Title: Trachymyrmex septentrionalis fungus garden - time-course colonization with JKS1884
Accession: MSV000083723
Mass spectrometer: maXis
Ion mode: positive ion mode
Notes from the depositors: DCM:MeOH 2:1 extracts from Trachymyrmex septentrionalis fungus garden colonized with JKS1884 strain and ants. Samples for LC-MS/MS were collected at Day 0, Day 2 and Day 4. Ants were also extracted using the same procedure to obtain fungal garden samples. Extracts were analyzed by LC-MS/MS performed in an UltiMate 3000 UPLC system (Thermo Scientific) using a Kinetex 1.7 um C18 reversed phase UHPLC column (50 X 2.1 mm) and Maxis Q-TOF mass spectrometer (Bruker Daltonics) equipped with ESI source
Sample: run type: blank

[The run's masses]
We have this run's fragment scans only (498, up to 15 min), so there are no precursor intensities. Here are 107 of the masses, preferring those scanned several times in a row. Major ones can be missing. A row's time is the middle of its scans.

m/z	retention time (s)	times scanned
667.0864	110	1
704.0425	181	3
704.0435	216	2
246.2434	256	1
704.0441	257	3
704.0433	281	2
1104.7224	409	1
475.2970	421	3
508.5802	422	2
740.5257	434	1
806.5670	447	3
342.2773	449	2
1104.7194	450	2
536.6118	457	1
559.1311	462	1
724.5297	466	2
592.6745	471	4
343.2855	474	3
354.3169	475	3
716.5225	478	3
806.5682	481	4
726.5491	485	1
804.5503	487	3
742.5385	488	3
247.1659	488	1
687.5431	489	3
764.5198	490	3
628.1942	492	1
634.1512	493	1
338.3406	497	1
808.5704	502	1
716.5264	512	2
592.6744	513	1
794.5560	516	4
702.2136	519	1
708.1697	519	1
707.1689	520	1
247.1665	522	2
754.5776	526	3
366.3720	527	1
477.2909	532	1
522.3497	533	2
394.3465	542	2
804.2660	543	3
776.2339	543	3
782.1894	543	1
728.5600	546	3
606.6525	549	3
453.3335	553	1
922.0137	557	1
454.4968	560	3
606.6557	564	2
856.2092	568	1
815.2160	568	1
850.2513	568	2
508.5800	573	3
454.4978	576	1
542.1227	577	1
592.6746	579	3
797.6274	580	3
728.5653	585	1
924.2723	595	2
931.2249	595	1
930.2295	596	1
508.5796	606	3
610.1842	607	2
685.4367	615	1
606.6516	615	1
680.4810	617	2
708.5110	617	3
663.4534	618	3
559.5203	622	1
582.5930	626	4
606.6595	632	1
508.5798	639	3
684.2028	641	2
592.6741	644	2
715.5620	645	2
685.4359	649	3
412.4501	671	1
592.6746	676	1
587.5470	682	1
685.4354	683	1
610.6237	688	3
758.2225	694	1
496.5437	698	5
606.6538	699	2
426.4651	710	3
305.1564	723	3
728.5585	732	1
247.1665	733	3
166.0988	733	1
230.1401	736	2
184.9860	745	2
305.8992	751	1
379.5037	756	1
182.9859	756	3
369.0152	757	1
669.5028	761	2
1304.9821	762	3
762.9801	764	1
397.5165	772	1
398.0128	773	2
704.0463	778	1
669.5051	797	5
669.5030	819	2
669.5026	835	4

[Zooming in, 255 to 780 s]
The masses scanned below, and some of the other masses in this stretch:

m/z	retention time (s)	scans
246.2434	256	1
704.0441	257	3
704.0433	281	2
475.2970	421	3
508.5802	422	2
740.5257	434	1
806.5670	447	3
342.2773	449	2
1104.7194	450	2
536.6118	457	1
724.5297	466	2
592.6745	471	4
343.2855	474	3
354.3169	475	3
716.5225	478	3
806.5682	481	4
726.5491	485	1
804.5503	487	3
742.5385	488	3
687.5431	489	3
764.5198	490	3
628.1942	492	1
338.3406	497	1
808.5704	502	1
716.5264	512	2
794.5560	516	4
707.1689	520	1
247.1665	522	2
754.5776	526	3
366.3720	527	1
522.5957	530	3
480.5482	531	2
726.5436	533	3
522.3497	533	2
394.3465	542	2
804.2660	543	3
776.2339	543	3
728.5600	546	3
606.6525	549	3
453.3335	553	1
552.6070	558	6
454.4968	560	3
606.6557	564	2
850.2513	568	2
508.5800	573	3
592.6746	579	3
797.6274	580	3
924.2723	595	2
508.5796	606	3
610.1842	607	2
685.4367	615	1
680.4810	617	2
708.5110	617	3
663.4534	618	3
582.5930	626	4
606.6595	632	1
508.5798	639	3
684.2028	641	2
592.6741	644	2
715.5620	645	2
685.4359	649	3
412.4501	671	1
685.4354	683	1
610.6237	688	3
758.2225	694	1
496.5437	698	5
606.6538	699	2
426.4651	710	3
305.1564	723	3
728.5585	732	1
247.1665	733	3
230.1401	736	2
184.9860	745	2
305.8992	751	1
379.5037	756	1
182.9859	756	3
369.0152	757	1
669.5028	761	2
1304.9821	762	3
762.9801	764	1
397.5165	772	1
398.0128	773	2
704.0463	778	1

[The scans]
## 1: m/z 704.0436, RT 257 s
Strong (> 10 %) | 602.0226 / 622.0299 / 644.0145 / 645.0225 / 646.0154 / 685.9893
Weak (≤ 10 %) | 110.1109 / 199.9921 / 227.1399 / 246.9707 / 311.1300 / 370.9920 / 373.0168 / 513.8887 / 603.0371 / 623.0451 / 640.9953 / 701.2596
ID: Level 4: C19H21ClF3N3O20 | [M+H]+.
Assigned peaks: 646.0154 C17H18ClF3N2O19+•; 645.0225 C18H19ClF3NO19+•; 644.0145 C18H18ClF3NO19+ (loss of CH4N2O); 640.9953 C17H16ClF2N2O20+ (loss of C2H6FN)

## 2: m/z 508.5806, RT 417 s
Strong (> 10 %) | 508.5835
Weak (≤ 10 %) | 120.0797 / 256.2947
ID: Composition C35H74N+; not identified further. This scan alone may not settle the call.

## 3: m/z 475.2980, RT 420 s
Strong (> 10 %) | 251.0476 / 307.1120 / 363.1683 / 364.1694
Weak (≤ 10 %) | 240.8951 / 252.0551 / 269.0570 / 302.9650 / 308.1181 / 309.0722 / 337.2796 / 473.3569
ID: C28H44O4P+; most likely C28H43O4P as [M+H]+. No structure assigned. Likely class: Organic phosphoric acids and derivatives.
Assigned peaks: 307.1120 C16H20O4P+ (loss of C12H24); 251.0476 C12H12O4P+

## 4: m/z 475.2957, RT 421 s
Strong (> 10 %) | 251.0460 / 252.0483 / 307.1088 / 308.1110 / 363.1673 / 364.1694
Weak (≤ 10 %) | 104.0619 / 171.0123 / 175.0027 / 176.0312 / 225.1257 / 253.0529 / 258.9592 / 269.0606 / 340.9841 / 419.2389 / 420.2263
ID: Tentative composition C28H44O4P+. This scan alone may not settle the call.

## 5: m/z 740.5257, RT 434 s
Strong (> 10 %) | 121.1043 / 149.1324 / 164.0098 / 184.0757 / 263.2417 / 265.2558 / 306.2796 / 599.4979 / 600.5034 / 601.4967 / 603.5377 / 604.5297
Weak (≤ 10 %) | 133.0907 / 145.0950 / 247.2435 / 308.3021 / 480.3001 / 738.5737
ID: Tentative composition C41H75NO8P+. This scan alone may not settle the call.
Assigned peaks: 603.5377 C39H71O4+ (loss of C2H4NO4P); 601.4967 C35H70O5P+ (loss of C6H5NO3); 600.5034 C38H66NO4+ (loss of C3H9O4P); 306.2796 C20H36NO+; 265.2558 C18H33O+; 247.2435 C18H31+; 184.0757 C12H10NO+; 149.1324 C11H17+

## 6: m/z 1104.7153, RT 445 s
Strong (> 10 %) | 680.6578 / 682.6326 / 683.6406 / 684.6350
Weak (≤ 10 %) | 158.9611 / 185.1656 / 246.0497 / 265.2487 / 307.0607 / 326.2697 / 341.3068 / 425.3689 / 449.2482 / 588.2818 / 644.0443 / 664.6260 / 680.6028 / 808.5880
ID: [M+H]+ of C54H106NO19P; a weak lead is MIPC-D (C24), CCCCCCCCCCCCCCCCCCCCCC(O)C(O)C(=O)NC(COP(=O)(O)OC1C(O)C(O)C(O)C(O)C1OC1OC(CO)C(O)C(O)C1O)C(O)C(O)CCCCCCCCCCCCCC or something close to it.
Assigned peaks: 682.6326 C42H85NO3P+; 680.6578 C43H86NO4+; 680.6028 C38H83NO6P+; 664.6260 C42H82NO4+; 341.3068 C21H41O3+; 326.2697 C19H36NO3+
Structure candidates for C54H106NO19P [M+H]+, most likely first: MIPC-D (C24), CCCCCCCCCCCCCCCCCCCCCC(O)C(O)C(=O)NC(COP(=O)(O)OC1C(O)C(O)C(O)C(O)C1OC1OC(CO)C(O)C(O)C1O)C(O)C(O)CCCCCCCCCCCCCC: 0.11; not listed: 0.89

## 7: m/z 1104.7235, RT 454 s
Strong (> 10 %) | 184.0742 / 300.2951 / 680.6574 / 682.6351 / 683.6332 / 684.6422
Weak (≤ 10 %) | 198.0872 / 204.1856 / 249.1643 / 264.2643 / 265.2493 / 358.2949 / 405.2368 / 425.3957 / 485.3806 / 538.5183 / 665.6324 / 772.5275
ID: [M+H]+ of C54H106NO19P; a weak lead is MIPC-D (C24), CCCCCCCCCCCCCCCCCCCCCC(O)C(O)C(=O)NC(COP(=O)(O)OC1C(O)C(O)C(O)C(O)C1OC1OC(CO)C(O)C(O)C1O)C(O)C(O)CCCCCCCCCCCCCC or something close to it.
Assigned peaks: 682.6351 C42H84NO5+; 680.6574 C43H86NO4+; 358.2949 C20H40NO4+; 184.0742 C5H15NO4P+
Structure candidates for C54H106NO19P [M+H]+, most likely first: MIPC-D (C24), CCCCCCCCCCCCCCCCCCCCCC(O)C(O)C(=O)NC(COP(=O)(O)OC1C(O)C(O)C(O)C(O)C1OC1OC(CO)C(O)C(O)C1O)C(O)C(O)CCCCCCCCCCCCCC: 0.10; not listed: 0.90

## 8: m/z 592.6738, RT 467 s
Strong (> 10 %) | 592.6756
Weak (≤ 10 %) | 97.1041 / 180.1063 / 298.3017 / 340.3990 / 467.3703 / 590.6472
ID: Tentative composition C41H86N+.

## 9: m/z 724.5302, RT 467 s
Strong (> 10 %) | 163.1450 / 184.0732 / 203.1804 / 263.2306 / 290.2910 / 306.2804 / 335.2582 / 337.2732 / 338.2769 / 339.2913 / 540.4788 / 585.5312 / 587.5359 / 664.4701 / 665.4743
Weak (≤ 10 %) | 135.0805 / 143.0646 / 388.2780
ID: Level 4: C41H75NO7P+.
Assigned peaks: 664.4701 C38H67NO6P+ (loss of C3H8O); 585.5312 C39H69O3+ (loss of C2H6NO4P); 540.4788 C36H62NO2+ (loss of C5H13O5P); 339.2913 C21H39O3+; 337.2732 C21H37O3+; 335.2582 C21H35O3+; 306.2804 C20H36NO+; 203.1804 C15H23+; 184.0732 C5H15NO4P+; 135.0805 C9H11O+

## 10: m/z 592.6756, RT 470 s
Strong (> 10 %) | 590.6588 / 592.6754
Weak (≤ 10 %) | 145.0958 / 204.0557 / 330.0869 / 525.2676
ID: Composition C41H86N+; not identified further. This scan alone may not settle the call.

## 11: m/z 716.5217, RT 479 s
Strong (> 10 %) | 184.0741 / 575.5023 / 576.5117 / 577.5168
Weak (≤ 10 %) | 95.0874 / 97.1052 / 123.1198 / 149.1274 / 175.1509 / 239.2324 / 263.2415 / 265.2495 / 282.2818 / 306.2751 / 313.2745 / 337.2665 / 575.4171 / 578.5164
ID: Composition C39H75NO8P+; not identified further. Likely class: Glycerophospholipids. This scan alone may not settle the call.
Assigned peaks: 576.5117 C33H71NO4P+ (loss of C6H4O4); 313.2745 C19H37O3+; 282.2818 C18H36NO+; 184.0741 C5H15NO4P+

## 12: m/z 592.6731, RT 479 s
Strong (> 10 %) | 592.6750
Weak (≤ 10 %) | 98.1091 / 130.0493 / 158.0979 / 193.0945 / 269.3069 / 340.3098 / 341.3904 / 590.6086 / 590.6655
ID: Tentative composition C41H86N+. This scan alone may not settle the call.

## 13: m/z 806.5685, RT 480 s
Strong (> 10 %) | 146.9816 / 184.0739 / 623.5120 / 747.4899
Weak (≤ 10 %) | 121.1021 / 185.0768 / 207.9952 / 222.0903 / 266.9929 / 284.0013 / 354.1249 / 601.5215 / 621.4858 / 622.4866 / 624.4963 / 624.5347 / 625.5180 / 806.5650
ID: C46H81NO8P+; most likely C46H80NO8P as [M+H]+. No structure assigned. Likely class: Glycerophospholipids.
Assigned peaks: 621.4858 C34H70O7P+ (loss of C12H11NO); 601.5215 C39H69O4+; 222.0903 C8H17NO4P+; 184.0739 C5H15NO4P+; 121.1021 C9H13+

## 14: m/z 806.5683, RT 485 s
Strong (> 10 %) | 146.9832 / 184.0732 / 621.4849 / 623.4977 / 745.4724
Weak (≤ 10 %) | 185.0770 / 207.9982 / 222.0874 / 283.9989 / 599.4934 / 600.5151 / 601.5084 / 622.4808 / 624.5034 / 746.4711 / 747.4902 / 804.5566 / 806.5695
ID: C46H81NO8P+; most likely C46H80NO8P as [M+H]+. No structure assigned. Likely class: Glycerophospholipids.
Assigned peaks: 806.5695 C46H81NO8P+ (precursor); 622.4808 C33H69NO7P+ (loss of C13H12O); 621.4849 C34H70O7P+ (loss of C12H11NO); 600.5151 C35H71NO4P+; 184.0732 C5H15NO4P+

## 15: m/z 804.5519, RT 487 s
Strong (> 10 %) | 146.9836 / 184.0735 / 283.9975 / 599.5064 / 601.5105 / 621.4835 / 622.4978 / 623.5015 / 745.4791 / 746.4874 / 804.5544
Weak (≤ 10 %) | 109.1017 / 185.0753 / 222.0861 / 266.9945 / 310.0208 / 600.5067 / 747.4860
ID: Tentatively the lipid PC 36:4 (C44H80NO8P, [M+Na]+).
Assigned peaks: 804.5544 C44H80NNaO8P+ (precursor); 746.4874 C41H72NaO8P+•; 745.4791 C41H71NaO8P+ (loss of C3H9N); 146.9836 C2H5NaO4P+

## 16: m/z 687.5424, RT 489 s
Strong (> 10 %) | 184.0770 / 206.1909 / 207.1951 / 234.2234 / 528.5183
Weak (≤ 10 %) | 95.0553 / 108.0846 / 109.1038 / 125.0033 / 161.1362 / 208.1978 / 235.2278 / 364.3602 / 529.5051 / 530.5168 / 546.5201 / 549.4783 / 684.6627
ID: Likely the lipid PE-Cer 36:2;O2 (C38H75N2O6P, [M+H]+).
Assigned peaks: 528.5183 C36H66NO+; 364.3602 C24H46NO+; 234.2234 C16H28N+; 206.1909 C14H24N+; 184.0770 C12H10NO+

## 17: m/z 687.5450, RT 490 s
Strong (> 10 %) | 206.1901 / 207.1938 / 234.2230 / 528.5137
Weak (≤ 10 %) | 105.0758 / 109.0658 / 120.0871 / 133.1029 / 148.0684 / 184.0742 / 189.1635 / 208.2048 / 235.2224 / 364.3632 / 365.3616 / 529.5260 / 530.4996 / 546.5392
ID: Likely the lipid PE-Cer 36:2;O2 (C38H75N2O6P, [M+H]+).
Assigned peaks: 234.2230 C16H28N+; 206.1901 C14H24N+; 184.0742 C5H15NO4P+

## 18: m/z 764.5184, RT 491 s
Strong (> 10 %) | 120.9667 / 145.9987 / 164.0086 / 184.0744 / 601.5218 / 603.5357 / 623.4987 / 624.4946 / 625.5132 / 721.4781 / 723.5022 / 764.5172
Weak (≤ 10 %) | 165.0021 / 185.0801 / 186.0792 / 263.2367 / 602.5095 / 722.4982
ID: Composition C41H76NNaO8P+; not identified further. Likely class: Glycerophospholipids.
Assigned peaks: 764.5172 C41H76NNaO8P+ (precursor); 721.4781 C39H71NaO8P+ (loss of C2H5N); 164.0086 C2H8NNaO4P+; 145.9987 C2H6NNaO3P+

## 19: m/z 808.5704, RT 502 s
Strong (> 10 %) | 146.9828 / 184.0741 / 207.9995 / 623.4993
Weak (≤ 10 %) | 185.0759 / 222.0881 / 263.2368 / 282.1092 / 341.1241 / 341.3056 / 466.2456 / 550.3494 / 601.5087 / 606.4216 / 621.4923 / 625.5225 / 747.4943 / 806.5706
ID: Tentative composition C42H83NO11P+. This spectrum alone may not be enough to confirm it.
Assigned peaks: 184.0741 C5H15NO4P+
Structure candidates for C42H82NO11P [M+H]+, most likely first: CCCCCCCCCCCCCCCC(=O)OCC(COP(=O)([O-])OCC[N+](C)(C)C)OC(=O)CCCCCCCC1OOC(CCCCCCCC)O1: 0.15; not listed: 0.85

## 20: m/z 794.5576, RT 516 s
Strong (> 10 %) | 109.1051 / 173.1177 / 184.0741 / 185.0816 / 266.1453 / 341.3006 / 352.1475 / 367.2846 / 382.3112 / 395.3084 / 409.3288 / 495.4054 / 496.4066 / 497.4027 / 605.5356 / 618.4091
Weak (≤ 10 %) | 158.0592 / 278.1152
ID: Not annotated.

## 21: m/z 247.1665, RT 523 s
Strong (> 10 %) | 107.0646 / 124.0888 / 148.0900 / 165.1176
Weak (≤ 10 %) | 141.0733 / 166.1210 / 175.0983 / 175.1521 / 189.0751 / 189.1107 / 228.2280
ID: Composition C12H19N6+; not identified further. This scan alone may not settle the call. Much of the strong signal is not assigned to this ion.

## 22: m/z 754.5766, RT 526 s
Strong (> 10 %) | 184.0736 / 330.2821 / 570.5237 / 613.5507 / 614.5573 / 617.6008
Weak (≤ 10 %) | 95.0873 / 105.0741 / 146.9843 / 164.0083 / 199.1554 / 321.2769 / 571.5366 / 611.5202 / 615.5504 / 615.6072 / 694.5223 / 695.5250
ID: Tentative composition C43H81NO7P+. Likely class: Glycerophospholipids.
Assigned peaks: 694.5223 C40H73NO6P+ (loss of C3H8O); 615.6072 C42H79O2+ (loss of CH2NO5P); 615.5504 C37H76O4P+ (loss of C6H5NO3); 611.5202 C37H72O4P+ (loss of C6H9NO3); 330.2821 C22H36NO+; 184.0736 C5H15NO4P+; 146.9843 C4H4O4P+

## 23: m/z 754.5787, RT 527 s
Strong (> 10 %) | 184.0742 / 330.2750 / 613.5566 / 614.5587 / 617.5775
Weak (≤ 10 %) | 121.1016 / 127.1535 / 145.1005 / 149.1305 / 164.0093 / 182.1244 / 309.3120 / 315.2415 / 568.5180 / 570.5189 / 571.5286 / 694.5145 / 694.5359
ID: Tentative composition C43H81NO7P+. Likely class: Glycerophospholipids.
Assigned peaks: 613.5566 C41H73O3+ (loss of C2H8NO4P); 184.0742 C5H15NO4P+

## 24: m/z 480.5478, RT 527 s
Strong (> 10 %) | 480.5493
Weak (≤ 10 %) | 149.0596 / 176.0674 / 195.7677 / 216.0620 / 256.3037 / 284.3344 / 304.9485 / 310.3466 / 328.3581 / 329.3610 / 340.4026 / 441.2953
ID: Tentative composition C33H70N+. This scan alone may not settle the call.

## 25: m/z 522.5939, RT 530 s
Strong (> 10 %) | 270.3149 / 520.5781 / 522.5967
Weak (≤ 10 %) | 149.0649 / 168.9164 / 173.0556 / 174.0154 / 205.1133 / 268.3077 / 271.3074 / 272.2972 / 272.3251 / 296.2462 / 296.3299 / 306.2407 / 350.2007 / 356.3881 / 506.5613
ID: Tentative composition C36H76N+.

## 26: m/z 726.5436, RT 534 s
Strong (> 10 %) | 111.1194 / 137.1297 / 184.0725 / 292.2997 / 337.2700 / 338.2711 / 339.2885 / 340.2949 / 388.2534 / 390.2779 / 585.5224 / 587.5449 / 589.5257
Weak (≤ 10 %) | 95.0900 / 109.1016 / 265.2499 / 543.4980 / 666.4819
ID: Tentative composition C41H77NO7P+. This scan alone may not settle the call.

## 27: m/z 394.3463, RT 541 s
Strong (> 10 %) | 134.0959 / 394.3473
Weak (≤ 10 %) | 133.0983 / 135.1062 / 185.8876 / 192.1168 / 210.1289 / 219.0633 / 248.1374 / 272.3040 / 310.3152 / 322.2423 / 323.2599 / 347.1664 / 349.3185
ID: Tentative composition C28H44N+. This scan alone may not settle the call.

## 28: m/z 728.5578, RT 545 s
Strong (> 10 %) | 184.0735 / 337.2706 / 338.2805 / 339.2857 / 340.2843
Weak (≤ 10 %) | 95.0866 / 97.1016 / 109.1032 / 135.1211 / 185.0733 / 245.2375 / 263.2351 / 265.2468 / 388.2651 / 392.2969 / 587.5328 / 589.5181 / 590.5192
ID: Composition C41H79NO7P+; not identified further. Likely class: Glycerophospholipids.
Assigned peaks: 589.5181 C38H69O4+ (loss of C3H10NO3P); 340.2843 C20H38NO3+; 184.0735 C5H15NO4P+; 97.1016 C7H13+; 95.0866 C7H11+

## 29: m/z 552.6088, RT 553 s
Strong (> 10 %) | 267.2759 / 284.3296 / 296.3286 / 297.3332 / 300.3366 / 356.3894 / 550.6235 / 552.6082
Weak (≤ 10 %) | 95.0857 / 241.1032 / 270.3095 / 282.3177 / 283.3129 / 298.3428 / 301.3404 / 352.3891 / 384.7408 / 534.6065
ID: Tentative composition C37H78NO+. This scan alone may not settle the call.

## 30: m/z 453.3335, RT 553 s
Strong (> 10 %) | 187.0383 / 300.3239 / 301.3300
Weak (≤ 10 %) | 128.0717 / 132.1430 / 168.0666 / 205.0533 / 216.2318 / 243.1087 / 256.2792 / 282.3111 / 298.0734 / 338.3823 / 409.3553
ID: Tentative composition C28H46NaO3+. This ion alone may not settle the call. Much of the strong signal is not assigned to this ion.

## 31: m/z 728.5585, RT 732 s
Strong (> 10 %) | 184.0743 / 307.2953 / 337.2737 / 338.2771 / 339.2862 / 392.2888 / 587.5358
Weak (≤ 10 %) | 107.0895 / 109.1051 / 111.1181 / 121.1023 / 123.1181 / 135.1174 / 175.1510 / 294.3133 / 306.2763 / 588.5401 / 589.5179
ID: Composition C41H79NO7P+; not identified further. Likely class: Glycerophospholipids.
Assigned peaks: 337.2737 C21H37O3+; 184.0743 C5H15NO4P+; 121.1023 C9H13+; 111.1181 C8H15+

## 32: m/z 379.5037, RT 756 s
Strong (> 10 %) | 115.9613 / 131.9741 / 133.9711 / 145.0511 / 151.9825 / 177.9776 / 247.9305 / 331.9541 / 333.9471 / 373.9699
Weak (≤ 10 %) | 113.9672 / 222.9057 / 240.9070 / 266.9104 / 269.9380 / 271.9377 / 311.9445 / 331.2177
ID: Reads as inorganic or metal-containing ion.

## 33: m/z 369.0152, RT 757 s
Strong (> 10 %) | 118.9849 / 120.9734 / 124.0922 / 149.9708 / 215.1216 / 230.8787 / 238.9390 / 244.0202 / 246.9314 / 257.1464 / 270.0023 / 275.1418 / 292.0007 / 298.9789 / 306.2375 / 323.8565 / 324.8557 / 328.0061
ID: Tentative composition C12H16KN2O5P2+. This scan alone may not settle the call. Much of the strong signal is not assigned to this ion.

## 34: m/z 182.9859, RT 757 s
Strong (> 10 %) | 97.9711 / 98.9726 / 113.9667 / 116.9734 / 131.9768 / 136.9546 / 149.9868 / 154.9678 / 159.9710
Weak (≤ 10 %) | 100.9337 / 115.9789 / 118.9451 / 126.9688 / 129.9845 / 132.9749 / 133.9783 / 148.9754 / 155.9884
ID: Reads as inorganic or metal-containing ion.

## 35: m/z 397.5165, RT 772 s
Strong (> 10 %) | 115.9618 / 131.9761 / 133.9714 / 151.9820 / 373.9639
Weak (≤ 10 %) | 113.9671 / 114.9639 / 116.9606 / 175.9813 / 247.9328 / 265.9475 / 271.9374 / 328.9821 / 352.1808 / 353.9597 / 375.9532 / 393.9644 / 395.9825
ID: Reads as inorganic or metal-containing ion.

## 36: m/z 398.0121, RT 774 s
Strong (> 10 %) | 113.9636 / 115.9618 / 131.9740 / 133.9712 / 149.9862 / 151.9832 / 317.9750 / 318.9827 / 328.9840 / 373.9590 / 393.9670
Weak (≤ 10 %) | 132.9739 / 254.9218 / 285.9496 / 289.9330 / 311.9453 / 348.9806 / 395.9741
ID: Reads as inorganic or metal-containing ion.

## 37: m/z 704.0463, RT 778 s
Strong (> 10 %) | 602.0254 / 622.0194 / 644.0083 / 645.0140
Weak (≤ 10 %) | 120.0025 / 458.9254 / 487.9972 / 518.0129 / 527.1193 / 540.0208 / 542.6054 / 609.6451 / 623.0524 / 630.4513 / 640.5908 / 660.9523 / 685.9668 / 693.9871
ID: Best formula C34H16BrF2N7O4 as [M+H]+; not identified further.

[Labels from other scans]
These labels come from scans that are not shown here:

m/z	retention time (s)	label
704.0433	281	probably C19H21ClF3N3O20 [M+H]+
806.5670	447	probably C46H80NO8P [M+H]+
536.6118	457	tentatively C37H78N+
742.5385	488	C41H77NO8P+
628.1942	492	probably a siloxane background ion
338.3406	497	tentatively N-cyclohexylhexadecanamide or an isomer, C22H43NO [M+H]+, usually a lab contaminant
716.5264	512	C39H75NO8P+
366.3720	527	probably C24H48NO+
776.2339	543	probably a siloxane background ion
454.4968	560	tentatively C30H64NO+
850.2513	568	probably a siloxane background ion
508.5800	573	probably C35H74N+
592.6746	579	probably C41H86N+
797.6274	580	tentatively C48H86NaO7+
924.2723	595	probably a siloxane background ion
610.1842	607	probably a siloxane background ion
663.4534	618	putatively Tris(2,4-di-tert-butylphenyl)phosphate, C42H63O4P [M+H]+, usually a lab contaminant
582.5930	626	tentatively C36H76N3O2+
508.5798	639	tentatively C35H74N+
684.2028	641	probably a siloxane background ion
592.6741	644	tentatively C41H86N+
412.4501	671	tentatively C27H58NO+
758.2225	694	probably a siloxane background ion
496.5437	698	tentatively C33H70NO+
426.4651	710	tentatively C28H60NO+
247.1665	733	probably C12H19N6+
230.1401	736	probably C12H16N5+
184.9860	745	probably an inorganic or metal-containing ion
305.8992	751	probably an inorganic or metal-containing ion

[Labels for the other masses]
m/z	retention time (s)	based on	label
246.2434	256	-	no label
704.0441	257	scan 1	probably C19H21ClF3N3O20 [M+H]+
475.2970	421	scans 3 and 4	probably C28H43O4P [M+H]+
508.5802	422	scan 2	probably C35H74N+
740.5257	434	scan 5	tentatively C41H75NO8P+
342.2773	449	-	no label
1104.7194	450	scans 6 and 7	tentatively MIPC-D (C24) or an isomer, C54H106NO19P [M+H]+
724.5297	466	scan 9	C41H75NO7P+
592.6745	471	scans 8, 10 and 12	tentatively C41H86N+
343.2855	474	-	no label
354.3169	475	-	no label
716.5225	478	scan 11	probably C39H75NO8P+
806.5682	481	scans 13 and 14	probably C46H80NO8P [M+H]+
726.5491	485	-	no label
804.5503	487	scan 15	tentatively PC 36:4, C44H80NO8P [M+Na]+
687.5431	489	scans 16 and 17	likely PE-Cer 36:2;O2, C38H75N2O6P [M+H]+
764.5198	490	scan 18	C41H76NNaO8P+
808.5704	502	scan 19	tentatively C42H83NO11P+
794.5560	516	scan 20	no label
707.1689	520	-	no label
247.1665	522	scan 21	probably C12H19N6+ (the spectrum may be mixed)
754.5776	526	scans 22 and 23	tentatively C43H81NO7P+
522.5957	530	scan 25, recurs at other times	tentatively C36H76N+ (perhaps background, or a peak's tail)
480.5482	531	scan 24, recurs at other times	tentatively C33H70N+ (perhaps background, or a peak's tail)
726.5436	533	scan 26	tentatively C41H77NO7P+
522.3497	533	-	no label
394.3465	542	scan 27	tentatively C28H44N+
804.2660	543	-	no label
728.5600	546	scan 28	C41H79NO7P+
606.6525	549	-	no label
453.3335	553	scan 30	tentatively C28H46NaO3+ (the spectrum may be mixed)
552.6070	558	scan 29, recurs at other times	tentatively C37H78NO+ (perhaps background, or a peak's tail)
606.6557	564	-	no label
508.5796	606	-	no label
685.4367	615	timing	probably [M+Na]+ of the molecule that gives 663.4534 (putatively Tris(2,4-di-tert-butylphenyl)phosphate), usually a lab contaminant
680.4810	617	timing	probably [M+NH4]+ of the molecule that gives 663.4534 (putatively Tris(2,4-di-tert-butylphenyl)phosphate), usually a lab contaminant
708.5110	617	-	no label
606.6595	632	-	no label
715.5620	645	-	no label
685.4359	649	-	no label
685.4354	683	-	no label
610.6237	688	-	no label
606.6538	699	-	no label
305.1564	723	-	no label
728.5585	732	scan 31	C41H79NO7P+
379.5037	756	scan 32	probably an inorganic or metal-containing ion
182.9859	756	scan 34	probably an inorganic or metal-containing ion
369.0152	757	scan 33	tentatively C12H16KN2O5P2+ (the spectrum may be mixed)
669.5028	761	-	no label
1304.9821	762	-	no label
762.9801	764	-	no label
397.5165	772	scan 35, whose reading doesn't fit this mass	no label
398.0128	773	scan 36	probably an inorganic or metal-containing ion
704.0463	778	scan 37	probably C34H16BrF2N7O4 [M+H]+

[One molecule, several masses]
- At 618 s, 3 masses probably come from one molecule, putatively Tris(2,4-di-tert-butylphenyl)phosphate (C42H63O4P), usually a lab contaminant: 663.4534 [M+H]+, 685.4367 [M+Na]+ and 680.4810 [M+NH4]+.